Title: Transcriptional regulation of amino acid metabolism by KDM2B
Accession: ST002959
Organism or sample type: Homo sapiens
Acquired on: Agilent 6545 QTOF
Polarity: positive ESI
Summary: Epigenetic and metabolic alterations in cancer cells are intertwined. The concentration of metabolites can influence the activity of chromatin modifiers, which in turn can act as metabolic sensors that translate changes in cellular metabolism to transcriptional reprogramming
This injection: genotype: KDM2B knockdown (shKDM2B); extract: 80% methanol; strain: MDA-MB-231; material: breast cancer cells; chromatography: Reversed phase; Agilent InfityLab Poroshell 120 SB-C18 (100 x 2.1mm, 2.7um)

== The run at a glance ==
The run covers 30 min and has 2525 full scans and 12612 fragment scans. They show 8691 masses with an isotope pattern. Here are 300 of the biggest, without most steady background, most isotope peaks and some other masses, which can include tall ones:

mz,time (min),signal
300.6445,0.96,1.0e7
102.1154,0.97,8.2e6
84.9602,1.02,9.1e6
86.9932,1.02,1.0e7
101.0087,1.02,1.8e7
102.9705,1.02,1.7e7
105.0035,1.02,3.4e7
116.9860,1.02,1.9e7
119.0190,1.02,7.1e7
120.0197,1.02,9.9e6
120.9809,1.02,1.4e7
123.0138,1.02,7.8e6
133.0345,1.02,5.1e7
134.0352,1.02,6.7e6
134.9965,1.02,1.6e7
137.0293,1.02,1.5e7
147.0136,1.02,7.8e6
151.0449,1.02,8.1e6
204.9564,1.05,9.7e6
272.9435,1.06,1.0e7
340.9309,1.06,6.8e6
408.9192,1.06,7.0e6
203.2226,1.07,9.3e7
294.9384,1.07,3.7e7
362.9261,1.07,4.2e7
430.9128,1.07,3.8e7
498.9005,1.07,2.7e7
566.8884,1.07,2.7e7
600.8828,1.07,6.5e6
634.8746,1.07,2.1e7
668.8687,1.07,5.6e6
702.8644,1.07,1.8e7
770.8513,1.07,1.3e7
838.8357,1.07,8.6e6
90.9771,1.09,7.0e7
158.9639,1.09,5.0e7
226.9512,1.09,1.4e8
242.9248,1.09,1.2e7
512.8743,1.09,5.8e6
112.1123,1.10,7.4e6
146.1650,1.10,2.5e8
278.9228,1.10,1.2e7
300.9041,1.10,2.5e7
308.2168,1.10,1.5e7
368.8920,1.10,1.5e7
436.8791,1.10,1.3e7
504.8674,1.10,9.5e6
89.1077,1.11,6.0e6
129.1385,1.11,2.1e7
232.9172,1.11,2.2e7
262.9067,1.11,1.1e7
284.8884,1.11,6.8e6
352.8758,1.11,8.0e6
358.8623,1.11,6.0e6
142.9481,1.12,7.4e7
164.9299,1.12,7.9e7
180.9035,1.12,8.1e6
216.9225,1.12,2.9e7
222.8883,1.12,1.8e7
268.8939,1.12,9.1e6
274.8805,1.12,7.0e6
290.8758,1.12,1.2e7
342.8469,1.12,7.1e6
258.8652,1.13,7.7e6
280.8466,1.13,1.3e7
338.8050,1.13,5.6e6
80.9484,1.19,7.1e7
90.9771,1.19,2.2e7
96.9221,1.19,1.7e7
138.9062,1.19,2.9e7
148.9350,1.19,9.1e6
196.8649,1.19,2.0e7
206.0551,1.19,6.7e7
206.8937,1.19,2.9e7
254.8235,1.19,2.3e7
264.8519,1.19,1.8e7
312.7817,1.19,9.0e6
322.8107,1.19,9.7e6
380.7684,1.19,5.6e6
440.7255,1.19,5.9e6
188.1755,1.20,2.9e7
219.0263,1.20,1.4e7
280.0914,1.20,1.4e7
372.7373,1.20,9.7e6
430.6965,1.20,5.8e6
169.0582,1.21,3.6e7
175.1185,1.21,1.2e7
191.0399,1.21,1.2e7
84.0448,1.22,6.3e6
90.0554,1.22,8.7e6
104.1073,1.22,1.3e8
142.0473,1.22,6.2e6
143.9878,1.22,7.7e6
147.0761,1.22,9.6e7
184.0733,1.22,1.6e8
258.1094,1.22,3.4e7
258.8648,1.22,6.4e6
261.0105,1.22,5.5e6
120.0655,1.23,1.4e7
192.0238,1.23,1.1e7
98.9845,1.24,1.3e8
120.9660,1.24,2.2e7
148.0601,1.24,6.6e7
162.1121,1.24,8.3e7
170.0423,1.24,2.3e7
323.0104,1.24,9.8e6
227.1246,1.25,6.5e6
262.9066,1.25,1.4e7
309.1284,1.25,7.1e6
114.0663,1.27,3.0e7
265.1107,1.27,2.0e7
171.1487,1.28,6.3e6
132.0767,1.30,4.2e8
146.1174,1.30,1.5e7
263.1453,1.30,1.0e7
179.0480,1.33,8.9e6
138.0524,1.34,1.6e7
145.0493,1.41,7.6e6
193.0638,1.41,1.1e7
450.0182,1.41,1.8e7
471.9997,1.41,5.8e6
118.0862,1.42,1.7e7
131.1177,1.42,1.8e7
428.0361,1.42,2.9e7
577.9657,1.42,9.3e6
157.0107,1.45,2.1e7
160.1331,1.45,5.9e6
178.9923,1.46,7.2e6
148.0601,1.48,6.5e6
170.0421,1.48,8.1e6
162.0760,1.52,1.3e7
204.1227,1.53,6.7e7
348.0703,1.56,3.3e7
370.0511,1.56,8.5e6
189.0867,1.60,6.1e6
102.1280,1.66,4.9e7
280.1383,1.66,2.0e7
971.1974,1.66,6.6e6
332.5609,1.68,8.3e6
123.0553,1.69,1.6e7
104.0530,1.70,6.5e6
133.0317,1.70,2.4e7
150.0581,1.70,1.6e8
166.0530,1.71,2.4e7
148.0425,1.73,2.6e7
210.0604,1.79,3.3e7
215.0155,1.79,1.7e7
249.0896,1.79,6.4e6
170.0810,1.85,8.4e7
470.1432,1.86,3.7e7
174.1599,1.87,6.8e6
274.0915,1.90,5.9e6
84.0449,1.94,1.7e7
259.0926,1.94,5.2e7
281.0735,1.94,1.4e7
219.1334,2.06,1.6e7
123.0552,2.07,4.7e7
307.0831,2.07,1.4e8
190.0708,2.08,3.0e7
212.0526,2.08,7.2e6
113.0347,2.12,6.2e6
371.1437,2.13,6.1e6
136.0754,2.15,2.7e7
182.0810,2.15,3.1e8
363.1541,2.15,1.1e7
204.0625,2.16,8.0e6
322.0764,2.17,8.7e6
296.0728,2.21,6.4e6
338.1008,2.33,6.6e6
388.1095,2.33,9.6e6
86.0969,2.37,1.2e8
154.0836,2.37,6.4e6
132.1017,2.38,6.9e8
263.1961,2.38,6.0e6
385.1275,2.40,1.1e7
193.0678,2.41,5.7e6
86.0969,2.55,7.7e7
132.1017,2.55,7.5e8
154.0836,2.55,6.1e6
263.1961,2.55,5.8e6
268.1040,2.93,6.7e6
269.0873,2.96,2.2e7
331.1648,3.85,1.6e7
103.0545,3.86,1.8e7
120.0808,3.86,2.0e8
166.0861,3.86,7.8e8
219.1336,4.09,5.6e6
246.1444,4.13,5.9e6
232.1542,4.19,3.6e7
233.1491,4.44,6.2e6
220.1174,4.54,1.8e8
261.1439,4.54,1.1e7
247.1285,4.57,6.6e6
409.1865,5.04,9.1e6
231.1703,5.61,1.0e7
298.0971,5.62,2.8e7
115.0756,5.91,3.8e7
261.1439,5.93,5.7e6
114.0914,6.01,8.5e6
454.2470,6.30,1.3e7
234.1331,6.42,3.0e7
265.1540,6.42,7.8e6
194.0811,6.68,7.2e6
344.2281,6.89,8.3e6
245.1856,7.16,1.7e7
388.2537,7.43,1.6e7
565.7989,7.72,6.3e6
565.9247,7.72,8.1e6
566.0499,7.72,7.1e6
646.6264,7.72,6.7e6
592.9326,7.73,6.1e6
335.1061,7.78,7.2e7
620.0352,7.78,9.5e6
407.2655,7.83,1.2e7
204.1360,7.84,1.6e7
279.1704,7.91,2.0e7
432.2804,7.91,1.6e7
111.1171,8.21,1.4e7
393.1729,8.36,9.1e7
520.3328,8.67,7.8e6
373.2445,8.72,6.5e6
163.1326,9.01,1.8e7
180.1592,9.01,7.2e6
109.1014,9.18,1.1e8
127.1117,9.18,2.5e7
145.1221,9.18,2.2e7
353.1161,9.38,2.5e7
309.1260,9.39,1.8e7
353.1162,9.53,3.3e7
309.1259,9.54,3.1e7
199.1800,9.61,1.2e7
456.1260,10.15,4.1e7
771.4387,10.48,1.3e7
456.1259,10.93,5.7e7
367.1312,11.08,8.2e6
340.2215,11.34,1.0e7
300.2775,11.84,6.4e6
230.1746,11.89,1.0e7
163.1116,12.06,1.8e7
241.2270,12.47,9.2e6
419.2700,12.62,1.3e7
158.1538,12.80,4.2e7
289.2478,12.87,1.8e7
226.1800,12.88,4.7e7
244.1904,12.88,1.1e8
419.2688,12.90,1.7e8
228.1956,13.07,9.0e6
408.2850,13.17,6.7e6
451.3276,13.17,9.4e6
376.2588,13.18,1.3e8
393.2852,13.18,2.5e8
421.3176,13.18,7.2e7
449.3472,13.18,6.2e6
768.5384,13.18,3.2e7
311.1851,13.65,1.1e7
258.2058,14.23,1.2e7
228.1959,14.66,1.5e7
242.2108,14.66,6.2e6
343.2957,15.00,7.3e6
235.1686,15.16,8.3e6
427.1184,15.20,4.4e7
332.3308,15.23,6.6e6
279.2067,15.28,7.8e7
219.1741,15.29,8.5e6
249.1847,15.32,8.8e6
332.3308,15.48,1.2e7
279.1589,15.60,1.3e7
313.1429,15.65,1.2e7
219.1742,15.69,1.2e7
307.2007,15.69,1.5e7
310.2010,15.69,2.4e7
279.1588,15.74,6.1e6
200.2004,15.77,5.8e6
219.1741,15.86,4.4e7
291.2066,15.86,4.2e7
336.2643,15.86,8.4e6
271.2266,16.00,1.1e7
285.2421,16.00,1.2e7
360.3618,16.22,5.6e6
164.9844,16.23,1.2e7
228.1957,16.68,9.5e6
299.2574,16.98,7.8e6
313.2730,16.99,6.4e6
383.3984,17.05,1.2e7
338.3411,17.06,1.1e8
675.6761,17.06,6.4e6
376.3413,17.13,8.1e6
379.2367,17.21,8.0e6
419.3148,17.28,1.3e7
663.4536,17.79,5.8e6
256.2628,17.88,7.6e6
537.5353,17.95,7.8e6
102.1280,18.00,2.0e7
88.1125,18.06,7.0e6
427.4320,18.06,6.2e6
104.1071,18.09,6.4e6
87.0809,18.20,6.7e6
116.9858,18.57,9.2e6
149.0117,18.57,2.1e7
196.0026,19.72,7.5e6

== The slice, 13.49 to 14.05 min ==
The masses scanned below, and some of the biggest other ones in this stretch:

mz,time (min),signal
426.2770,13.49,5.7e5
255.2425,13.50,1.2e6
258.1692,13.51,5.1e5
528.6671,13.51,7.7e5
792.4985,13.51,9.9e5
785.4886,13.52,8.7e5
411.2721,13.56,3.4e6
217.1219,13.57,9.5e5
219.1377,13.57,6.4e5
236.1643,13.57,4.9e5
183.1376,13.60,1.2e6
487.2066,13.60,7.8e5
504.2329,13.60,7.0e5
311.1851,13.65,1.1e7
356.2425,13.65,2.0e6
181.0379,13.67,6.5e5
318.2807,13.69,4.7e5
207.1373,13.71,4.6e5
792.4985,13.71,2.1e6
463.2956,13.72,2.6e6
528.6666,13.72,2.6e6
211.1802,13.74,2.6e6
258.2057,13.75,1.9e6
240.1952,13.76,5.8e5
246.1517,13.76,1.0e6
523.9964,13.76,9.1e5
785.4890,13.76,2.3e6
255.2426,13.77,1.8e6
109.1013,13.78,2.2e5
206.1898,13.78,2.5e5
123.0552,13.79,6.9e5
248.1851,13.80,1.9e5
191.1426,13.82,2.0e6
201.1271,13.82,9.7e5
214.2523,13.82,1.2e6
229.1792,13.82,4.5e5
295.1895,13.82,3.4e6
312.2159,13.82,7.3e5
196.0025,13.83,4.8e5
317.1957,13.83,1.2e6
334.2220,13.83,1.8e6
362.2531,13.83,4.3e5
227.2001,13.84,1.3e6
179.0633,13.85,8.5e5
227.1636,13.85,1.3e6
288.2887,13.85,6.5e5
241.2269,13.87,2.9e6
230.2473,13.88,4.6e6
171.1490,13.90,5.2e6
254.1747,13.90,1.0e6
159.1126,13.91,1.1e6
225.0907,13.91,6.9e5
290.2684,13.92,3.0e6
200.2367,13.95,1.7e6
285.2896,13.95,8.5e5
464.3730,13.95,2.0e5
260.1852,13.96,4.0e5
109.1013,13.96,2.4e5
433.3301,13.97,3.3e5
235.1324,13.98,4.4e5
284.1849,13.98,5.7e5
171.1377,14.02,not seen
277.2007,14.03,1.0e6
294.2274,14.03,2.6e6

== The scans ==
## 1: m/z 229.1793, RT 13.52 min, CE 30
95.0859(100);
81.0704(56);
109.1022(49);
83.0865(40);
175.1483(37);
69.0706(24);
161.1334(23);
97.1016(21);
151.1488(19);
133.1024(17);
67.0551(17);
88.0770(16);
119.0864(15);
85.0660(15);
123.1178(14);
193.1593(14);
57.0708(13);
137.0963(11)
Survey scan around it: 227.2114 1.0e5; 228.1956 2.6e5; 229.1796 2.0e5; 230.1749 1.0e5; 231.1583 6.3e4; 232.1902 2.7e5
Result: C13H25O3+; most likely C13H24O3 as [M+H]+. No structure assigned.
Annotated peaks:
- 193.1593 C13H21O+
- 175.1483 C13H19+
- 161.1334 C12H17+
- 151.1488 C11H19+
- 133.1024 C10H13+
- 123.1178 C9H15+
- 119.0864 C9H11+
- 109.1022 C8H13+
- 97.1016 C7H13+
- 95.0859 C7H11+
- 85.0660 C5H9O+
- 83.0865 C6H11+
- 81.0704 C6H9+
- 69.0706 C5H9+
- 67.0551 C5H7+
- 57.0708 C4H9+

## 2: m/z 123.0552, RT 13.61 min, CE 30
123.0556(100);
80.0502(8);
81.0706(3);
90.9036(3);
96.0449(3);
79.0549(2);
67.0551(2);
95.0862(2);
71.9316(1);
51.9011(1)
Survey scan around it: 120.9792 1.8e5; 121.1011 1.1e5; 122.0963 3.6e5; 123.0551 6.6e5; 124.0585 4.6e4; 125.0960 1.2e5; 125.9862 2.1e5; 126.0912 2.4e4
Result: Likely Nicotinamide, NC(=O)c1cccnc1 (C6H6N2O, [M+H]+). Class: Pyridines and derivatives.
Annotated peaks:
- 123.0556 precursor
- 96.0449 C5H6NO+
- 80.0502 C5H6N+
- 67.0551 C5H7+
Chance of each structure for C6H6N2O [M+H]+:
- 0.88 Nicotinamide, NC(=O)c1cccnc1
- 0.06 Isonicotinamide, NC(=O)c1ccncc1
- 0.06 not listed

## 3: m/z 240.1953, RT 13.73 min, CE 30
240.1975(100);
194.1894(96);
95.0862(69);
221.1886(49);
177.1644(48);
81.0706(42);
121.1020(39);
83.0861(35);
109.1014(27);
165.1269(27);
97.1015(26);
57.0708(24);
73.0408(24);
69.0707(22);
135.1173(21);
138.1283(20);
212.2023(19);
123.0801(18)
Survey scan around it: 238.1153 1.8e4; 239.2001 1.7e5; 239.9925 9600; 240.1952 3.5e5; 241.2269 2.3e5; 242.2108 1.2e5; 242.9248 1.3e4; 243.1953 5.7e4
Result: Composition C14H26NO2+; not identified further. Another ion of the same compound would help confirm this.
Annotated peaks:
- 240.1975 precursor
- 212.2023 C13H26NO+
- 177.1644 C13H21+
- 138.1283 C9H16N+
- 135.1173 C10H15+
- 123.0801 C8H11O+
- 121.1020 C9H13+
- 109.1014 C8H13+
- 97.1015 C7H13+
- 95.0862 C7H11+
- 83.0861 C6H11+
- 81.0706 C6H9+
- 69.0707 C5H9+
- 57.0708 C4H9+

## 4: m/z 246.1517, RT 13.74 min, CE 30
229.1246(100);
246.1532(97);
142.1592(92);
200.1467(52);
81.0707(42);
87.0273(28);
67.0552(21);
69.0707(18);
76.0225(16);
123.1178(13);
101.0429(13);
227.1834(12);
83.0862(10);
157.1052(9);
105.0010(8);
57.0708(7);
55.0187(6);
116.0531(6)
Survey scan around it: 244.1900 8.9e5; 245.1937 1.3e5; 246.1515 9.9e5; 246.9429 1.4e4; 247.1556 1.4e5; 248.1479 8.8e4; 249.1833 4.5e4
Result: Composition C12H24NO2S+; not identified further. Class: Carboxylic acids and derivatives.
Annotated peaks:
- 246.1532 precursor
- 200.1467 C11H22NS+
- 157.1052 C9H17S+
- 142.1592 C9H20N+
- 123.1178 C9H15+
- 116.0531 C5H10NS+
- 105.0010 C3H5O2S+
- 101.0429 C5H9S+
- 87.0273 C4H7S+
- 83.0862 C6H11+
- 81.0707 C6H9+
- 76.0225 C2H6NS+
- 69.0707 C5H9+
- 67.0552 C5H7+
- 57.0708 C4H9+
- 55.0187 C3H3O+

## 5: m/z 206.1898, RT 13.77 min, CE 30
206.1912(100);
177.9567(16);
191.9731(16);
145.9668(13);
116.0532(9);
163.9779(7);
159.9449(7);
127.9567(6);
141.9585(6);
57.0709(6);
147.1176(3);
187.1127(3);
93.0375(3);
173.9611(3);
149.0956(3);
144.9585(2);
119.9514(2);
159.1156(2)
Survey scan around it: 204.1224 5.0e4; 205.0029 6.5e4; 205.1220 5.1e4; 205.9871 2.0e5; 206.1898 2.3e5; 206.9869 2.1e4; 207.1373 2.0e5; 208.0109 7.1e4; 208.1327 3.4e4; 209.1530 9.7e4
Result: Mass differences fit C3H9N to 147.1176. Fragments with one fitting formula: 147.1176 C11H15+. No confident formula. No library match.

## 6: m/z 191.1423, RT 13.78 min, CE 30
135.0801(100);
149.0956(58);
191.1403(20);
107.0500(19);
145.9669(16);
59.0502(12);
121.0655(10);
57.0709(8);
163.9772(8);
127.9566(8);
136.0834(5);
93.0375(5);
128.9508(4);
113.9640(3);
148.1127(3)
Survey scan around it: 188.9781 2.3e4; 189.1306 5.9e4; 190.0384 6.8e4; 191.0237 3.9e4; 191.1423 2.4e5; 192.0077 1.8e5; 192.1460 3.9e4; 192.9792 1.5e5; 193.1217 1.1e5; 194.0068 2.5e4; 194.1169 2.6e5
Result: Composition C13H19O+; not identified further. A better scan would help confirm this.
Annotated peaks:
- 135.0801 C9H11O+
- 121.0655 C8H9O+
- 107.0500 C7H7O+
- 59.0502 C3H7O+
- 57.0709 C4H9+

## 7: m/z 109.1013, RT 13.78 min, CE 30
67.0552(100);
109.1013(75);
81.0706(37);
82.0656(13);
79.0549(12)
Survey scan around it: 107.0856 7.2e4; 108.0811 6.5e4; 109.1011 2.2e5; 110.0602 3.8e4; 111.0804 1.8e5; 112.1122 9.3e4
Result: Composition C8H13+; not identified further.
Annotated peaks:
- 109.1013 precursor
- 81.0706 C6H9+
- 79.0549 C6H7+
- 67.0552 C5H7+

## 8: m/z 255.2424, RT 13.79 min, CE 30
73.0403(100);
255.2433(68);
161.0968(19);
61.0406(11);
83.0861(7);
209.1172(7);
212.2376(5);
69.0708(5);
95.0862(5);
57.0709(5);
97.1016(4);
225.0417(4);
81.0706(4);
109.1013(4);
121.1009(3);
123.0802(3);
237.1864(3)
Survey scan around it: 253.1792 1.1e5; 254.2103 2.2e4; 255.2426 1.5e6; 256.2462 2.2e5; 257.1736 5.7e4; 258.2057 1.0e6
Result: Tentative formulas, best first: C15H31N2O+, score 0.63. The first would be C15H30N2O as [M+H]+. Assuming C15H31N2O+: fragment formulas: 212.2376 C14H30N+, 97.1016 C7H13+, 95.0862 C7H11+, 83.0861 C6H11+, 73.0403 C2H5N2O+, 69.0708 C5H9+, 57.0709 C4H9+. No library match.

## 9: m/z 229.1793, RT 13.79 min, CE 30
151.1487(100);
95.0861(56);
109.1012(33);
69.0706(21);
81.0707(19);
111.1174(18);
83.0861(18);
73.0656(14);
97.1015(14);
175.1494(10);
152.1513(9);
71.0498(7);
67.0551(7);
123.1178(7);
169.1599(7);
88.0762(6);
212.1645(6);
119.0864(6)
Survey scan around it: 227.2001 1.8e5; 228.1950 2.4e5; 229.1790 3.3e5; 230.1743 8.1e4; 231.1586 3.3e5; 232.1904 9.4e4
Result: C13H25O3+; most likely C13H24O3 as [M+H]+. No structure assigned.
Annotated peaks:
- 175.1494 C13H19+
- 169.1599 C11H21O+
- 151.1487 C11H19+
- 123.1178 C9H15+
- 119.0864 C9H11+
- 111.1174 C8H15+
- 109.1012 C8H13+
- 97.1015 C7H13+
- 95.0861 C7H11+
- 83.0861 C6H11+
- 81.0707 C6H9+
- 73.0656 C4H9O+
- 71.0498 C4H7O+
- 69.0706 C5H9+
- 67.0551 C5H7+

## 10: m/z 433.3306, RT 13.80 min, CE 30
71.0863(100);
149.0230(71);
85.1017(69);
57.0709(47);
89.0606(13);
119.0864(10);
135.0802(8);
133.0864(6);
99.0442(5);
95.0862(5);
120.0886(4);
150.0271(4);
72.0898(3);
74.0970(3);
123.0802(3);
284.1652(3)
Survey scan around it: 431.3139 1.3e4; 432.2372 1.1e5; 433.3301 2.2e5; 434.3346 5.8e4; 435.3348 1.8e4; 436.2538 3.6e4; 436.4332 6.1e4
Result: C27H45O4+; most likely C27H44O4 as [M+H]+. No structure assigned. Class: Benzene and substituted derivatives.
Annotated peaks:
- 149.0230 C8H5O3+
- 135.0802 C9H11O+
- 119.0864 C9H11+
- 99.0442 C5H7O2+
- 95.0862 C7H11+
- 85.1017 C6H13+
- 71.0863 C5H11+
- 57.0709 C4H9+
Chance of each structure for C27H44O4 [M+H]+:
- 0.14 CC(C)CCCCCCCOC(=O)c1ccccc1C(=O)OCCCCCCC(C)C
- 0.09 2-O-decyl 1-O-nonyl benzene-1,2-dicarboxylate, CCCCCCCCCCOC(=O)c1ccccc1C(=O)OCCCCCCCCC
- 0.77 not listed

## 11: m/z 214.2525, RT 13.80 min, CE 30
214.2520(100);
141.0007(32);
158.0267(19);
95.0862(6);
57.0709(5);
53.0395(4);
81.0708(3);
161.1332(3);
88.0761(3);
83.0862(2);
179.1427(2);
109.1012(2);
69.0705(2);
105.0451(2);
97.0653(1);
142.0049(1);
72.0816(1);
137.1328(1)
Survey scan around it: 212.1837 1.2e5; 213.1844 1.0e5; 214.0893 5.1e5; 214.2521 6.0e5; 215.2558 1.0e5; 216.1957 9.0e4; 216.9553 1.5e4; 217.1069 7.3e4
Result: No confident formula. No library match.

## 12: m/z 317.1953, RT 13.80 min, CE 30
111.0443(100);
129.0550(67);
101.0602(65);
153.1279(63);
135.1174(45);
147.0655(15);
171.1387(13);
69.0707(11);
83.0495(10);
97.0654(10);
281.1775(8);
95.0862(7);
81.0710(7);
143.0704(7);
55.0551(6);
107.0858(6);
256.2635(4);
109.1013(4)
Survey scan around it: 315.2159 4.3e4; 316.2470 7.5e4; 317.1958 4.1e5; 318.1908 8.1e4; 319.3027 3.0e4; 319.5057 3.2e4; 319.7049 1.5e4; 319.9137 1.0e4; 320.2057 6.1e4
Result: C16H29O6+; most likely C16H28O6 as [M+H]+. No structure assigned.
Annotated peaks:
- 171.1387 C10H19O2+
- 153.1279 C10H17O+
- 147.0655 C6H11O4+
- 143.0704 C7H11O3+
- 135.1174 C10H15+
- 129.0550 C6H9O3+
- 111.0443 C6H7O2+
- 107.0858 C8H11+
- 101.0602 C5H9O2+
- 97.0654 C6H9O+
- 95.0862 C7H11+
- 83.0495 C5H7O+
- 81.0710 C6H9+
- 69.0707 C5H9+
- 55.0551 C4H7+

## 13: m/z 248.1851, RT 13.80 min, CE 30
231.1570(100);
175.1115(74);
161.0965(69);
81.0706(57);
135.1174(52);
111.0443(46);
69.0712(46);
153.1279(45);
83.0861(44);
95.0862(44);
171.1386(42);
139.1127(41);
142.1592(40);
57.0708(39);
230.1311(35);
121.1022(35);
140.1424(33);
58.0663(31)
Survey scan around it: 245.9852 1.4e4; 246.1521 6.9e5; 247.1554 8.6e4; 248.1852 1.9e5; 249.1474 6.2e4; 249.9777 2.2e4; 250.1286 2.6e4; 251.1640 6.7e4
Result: Best ion formula, uncertain: C12H26NO4+.
Annotated peaks:
- 171.1386 C10H19O2+
- 153.1279 C10H17O+
- 142.1592 C9H20N+
- 139.1127 C9H15O+
- 135.1174 C10H15+
- 121.1022 C9H13+
- 111.0443 C6H7O2+
- 95.0862 C7H11+
- 83.0861 C6H11+
- 81.0706 C6H9+
- 58.0663 C3H8N+
- 57.0708 C4H9+

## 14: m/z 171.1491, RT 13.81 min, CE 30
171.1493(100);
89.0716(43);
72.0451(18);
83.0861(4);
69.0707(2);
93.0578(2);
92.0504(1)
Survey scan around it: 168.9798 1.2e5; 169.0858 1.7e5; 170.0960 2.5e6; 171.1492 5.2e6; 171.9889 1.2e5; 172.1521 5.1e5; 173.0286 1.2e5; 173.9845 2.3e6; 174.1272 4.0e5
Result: Tentatively 3-Cyclohexyl-1,1-dimethylurea, CN(C)C(=O)NC1CCCCC1 (C9H18N2O, [M+H]+).
Annotated peaks:
- 171.1493 precursor
- 89.0716 C3H9N2O+
- 83.0861 C6H11+
- 72.0451 C3H6NO+
- 69.0707 C5H9+
Chance of each structure for C9H18N2O [M+H]+:
- 0.65 3-Cyclohexyl-1,1-dimethylurea, CN(C)C(=O)NC1CCCCC1
- 0.35 not listed

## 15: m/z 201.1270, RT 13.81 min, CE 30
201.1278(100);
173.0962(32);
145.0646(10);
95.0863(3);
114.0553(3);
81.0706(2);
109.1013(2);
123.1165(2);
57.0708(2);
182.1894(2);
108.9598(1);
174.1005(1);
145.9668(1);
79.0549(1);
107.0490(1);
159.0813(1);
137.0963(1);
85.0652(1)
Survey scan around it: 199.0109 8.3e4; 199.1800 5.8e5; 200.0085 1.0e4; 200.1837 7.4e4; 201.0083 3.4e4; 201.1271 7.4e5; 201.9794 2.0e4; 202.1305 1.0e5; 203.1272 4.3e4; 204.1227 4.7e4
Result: Best ion formula, uncertain: C14H17O+.
Annotated peaks:
- 201.1278 precursor
- 173.0962 C12H13O+
- 145.0646 C10H9O+
- 109.1013 C8H13+
- 107.0490 C7H7O+
- 95.0863 C7H11+
- 81.0706 C6H9+
- 79.0549 C6H7+
- 57.0708 C4H9+

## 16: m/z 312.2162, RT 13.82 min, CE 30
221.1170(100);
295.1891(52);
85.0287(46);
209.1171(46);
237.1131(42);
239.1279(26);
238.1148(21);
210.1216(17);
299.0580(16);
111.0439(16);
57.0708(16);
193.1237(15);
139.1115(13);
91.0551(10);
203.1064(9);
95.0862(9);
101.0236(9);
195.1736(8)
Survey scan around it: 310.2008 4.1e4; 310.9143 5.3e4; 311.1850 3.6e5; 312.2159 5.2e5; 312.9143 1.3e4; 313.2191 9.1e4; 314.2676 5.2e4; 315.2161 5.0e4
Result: C17H30NO4+; most likely C17H26O4 as [M+NH4]+. No structure assigned.

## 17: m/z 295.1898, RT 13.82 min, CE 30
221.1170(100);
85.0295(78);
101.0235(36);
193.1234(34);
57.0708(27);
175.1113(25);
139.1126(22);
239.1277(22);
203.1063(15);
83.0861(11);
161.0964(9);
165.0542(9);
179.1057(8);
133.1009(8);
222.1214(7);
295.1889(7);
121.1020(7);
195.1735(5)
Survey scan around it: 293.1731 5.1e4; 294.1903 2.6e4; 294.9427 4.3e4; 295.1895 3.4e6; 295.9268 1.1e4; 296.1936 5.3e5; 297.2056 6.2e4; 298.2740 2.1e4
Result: Elutes with scan 16, and together they fit one molecule, C17H26O4, as [M+NH4]+ there and [M+H]+ here. That would make the ion C17H27O4+.
Annotated peaks:
- 295.1889 precursor
- 193.1234 C12H17O2+
- 161.0964 C11H13O+
- 139.1126 C9H15O+
- 133.1009 C10H13+
- 121.1020 C9H13+
- 101.0235 C4H5O3+
- 85.0295 C4H5O2+
- 83.0861 C6H11+
- 57.0708 C4H9+

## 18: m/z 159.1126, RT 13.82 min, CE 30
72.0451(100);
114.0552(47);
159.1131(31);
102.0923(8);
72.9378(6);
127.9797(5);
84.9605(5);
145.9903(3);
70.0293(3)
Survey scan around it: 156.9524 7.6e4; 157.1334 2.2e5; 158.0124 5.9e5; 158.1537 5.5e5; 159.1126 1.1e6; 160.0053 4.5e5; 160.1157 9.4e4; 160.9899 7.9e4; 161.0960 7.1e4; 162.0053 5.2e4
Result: Tentatively N,N-dimethylmorpholine-4-carboxamide, CN(C)C(=O)N1CCOCC1 (C7H14N2O2, [M+H]+).
Annotated peaks:
- 159.1131 precursor
- 114.0552 C5H8NO2+
- 102.0923 C5H12NO+
- 72.0451 C3H6NO+
Chance of each structure for C7H14N2O2 [M+H]+:
- 0.55 N,N-dimethylmorpholine-4-carboxamide, CN(C)C(=O)N1CCOCC1
- 0.45 not listed

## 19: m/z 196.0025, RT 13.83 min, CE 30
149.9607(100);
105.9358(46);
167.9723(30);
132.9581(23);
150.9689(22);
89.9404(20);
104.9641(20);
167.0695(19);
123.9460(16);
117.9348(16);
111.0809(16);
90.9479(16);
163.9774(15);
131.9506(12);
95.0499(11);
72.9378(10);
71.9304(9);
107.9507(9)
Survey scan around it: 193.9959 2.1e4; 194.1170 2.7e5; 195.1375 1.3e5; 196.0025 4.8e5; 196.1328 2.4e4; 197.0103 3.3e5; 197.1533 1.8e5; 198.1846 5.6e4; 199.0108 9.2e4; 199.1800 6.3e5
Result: Likely inorganic or metal-containing ion.

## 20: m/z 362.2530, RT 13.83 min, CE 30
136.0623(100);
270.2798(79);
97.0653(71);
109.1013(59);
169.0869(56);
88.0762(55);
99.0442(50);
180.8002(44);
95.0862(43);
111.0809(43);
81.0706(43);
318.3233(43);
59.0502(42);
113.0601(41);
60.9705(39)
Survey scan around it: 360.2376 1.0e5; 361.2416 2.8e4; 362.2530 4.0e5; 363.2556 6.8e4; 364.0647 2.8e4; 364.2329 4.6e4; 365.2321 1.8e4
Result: Best ion formula, uncertain: C18H36NO6+.
Annotated peaks:
- 169.0869 C9H13O3+
- 113.0601 C6H9O2+
- 111.0809 C7H11O+
- 109.1013 C8H13+
- 99.0442 C5H7O2+
- 97.0653 C6H9O+
- 95.0862 C7H11+
- 88.0762 C4H10NO+
- 81.0706 C6H9+
- 59.0502 C3H7O+
Chance of each structure for C18H32O6 [M+NH4]+:
- 0.05 FA 18:2+4O, CCC(O)C1CC(O)C(C=CC(O)CCCCCCCC(=O)O)O1
- 0.04 CCOC(=O)C1OC2(CC(O)C(C)C(C(C)C)O2)C(C)C(O)C1C
- 0.91 not listed

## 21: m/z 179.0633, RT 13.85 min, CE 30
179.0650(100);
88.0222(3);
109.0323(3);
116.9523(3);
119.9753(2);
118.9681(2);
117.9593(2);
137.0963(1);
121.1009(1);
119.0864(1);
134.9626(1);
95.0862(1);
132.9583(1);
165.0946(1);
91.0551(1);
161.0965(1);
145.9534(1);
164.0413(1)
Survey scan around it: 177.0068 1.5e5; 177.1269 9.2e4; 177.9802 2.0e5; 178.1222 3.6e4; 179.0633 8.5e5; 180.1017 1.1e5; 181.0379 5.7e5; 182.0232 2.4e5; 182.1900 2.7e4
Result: Fragments with one fitting formula: 119.0864 C9H11+, 91.0551 C7H7+. Commonly read as 91.0551 (benzyl or tropylium), though other structures fit. No confident formula. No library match.

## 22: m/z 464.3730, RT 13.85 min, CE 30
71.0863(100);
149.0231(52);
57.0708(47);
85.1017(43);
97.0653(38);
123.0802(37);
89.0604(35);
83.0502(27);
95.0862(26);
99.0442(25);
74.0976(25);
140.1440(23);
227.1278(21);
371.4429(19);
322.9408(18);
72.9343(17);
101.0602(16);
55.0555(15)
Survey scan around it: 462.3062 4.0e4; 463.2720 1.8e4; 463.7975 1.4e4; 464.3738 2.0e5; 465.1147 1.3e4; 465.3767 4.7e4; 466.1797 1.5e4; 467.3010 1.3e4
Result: Best ion formula, uncertain: C28H50NO4+.
Annotated peaks:
- 227.1278 C12H19O4+
- 149.0231 C8H5O3+
- 123.0802 C8H11O+
- 101.0602 C5H9O2+
- 99.0442 C5H7O2+
- 97.0653 C6H9O+
- 95.0862 C7H11+
- 85.1017 C6H13+
- 83.0502 C5H7O+
- 71.0863 C5H11+
- 57.0708 C4H9+

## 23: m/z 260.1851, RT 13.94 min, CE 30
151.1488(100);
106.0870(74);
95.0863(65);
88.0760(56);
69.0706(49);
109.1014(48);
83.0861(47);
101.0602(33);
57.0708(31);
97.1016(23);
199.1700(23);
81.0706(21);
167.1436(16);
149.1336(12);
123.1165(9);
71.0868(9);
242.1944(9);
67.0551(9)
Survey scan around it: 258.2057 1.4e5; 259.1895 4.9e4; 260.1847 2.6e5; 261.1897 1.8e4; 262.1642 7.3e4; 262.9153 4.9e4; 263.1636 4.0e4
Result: Composition C13H26NO4+; not identified further.
Annotated peaks:
- 199.1700 C12H23O2+
- 167.1436 C11H19O+
- 151.1488 C11H19+
- 149.1336 C11H17+
- 123.1165 C9H15+
- 109.1014 C8H13+
- 106.0870 C4H12NO2+
- 101.0602 C5H9O2+
- 97.1016 C7H13+
- 95.0863 C7H11+
- 88.0760 C4H10NO+
- 83.0861 C6H11+
- 81.0706 C6H9+
- 71.0868 C5H11+
- 69.0706 C5H9+
- 67.0551 C5H7+
- 57.0708 C4H9+

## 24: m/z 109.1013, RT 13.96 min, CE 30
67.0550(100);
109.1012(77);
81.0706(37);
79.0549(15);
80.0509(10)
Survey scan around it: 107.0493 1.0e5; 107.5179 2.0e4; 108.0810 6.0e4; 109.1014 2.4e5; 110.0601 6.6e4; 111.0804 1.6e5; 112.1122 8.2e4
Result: Composition C8H13+; not identified further.
Annotated peaks:
- 109.1012 precursor
- 81.0706 C6H9+
- 79.0549 C6H7+
- 67.0550 C5H7+

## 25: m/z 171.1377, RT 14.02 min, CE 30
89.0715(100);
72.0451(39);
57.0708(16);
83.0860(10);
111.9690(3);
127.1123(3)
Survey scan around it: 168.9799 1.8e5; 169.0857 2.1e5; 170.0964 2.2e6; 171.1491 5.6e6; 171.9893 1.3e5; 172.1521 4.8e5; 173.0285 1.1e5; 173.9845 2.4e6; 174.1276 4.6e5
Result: C10H19O2+; most likely C10H18O2 as [M+H]+. No structure assigned.

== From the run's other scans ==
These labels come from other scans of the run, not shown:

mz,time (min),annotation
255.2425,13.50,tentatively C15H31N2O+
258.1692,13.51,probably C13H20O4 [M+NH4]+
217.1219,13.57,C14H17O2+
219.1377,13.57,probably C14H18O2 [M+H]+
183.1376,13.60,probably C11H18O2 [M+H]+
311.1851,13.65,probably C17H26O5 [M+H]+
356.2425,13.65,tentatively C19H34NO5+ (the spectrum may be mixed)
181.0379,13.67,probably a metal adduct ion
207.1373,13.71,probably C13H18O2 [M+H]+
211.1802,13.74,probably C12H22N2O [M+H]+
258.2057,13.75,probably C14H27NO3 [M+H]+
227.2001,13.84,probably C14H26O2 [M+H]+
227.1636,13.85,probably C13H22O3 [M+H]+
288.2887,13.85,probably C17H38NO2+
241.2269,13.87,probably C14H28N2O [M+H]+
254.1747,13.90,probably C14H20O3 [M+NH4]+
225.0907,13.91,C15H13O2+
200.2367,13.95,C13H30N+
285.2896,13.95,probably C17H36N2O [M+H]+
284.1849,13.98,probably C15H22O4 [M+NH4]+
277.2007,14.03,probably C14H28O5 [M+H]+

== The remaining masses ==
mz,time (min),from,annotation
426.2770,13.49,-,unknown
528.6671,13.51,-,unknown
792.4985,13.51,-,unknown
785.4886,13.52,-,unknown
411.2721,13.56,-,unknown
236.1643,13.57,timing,probably [M+NH4]+ of the molecule that gives 219.1377 (C14H18O2)
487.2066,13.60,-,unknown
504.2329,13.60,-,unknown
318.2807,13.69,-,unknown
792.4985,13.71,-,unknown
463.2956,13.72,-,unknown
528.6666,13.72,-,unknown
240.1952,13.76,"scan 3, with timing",probably [M+H-H2O]+ of the molecule that gives 258.2057 (C14H27NO3)
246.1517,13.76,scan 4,C12H24NO2S+
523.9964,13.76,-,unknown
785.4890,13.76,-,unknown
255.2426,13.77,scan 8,unknown
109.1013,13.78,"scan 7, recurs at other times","C8H13+ (perhaps background, or a peak's tail)"
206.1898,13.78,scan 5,unknown
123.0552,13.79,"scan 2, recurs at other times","likely Nicotinamide, C6H6N2O [M+H]+ (perhaps background, or a peak's tail)"
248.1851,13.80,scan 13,tentatively C12H26NO4+
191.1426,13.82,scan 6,probably C13H19O+
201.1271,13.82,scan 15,tentatively C14H17O+
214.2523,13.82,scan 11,unknown
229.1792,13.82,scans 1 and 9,probably C13H24O3 [M+H]+
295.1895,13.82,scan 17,probably C17H26O4 [M+H]+
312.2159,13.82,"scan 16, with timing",probably [M+NH4]+ of the molecule that gives 295.1895 (C17H26O4)
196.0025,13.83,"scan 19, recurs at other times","probably an inorganic or metal-containing ion (perhaps background, or a peak's tail)"
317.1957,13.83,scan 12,probably C16H28O6 [M+H]+
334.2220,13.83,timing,probably [M+NH4]+ of the molecule that gives 317.1957 (C16H28O6)
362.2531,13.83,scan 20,tentatively C18H36NO6+
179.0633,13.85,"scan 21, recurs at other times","unknown (perhaps background, or a peak's tail)"
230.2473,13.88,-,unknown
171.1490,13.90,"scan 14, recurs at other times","tentatively 3-Cyclohexyl-1,1-dimethylurea, C9H18N2O [M+H]+ (perhaps background, or a peak's tail)"
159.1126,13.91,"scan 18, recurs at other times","tentatively N,N-dimethylmorpholine-4-carboxamide, C7H14N2O2 [M+H]+ (perhaps background, or a peak's tail)"
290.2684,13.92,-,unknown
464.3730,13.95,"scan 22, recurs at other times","tentatively C28H50NO4+ (perhaps background, or a peak's tail)"
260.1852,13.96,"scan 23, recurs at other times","C13H26NO4+ (perhaps background, or a peak's tail)"
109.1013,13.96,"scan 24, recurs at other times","C8H13+ (perhaps background, or a peak's tail)"
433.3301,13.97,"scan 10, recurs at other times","probably C27H44O4 [M+H]+ (perhaps background, or a peak's tail)"
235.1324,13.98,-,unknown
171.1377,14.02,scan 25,"probably C10H18O2 [M+H]+ (not in the survey scan, so doubtful)"
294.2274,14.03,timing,probably [M+NH4]+ of the molecule that gives 277.2007 (C14H28O5)

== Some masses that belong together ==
- At 13.57 min, 2 masses probably come from one molecule, C14H18O2: 219.1377 [M+H]+ and 236.1643 [M+NH4]+.
- At 13.75 min, 2 masses probably come from one molecule, C14H27NO3: 258.2057 [M+H]+ and 240.1952 [M+H-H2O]+.
- At 13.82 min, 2 masses probably come from one molecule, C17H26O4: 295.1895 [M+H]+ and 312.2159 [M+NH4]+.
- At 13.83 min, 2 masses probably come from one molecule, C16H28O6: 317.1957 [M+H]+ and 334.2220 [M+NH4]+.
- At 14.03 min, 2 masses probably come from one molecule, C14H28O5: 277.2007 [M+H]+ and 294.2274 [M+NH4]+.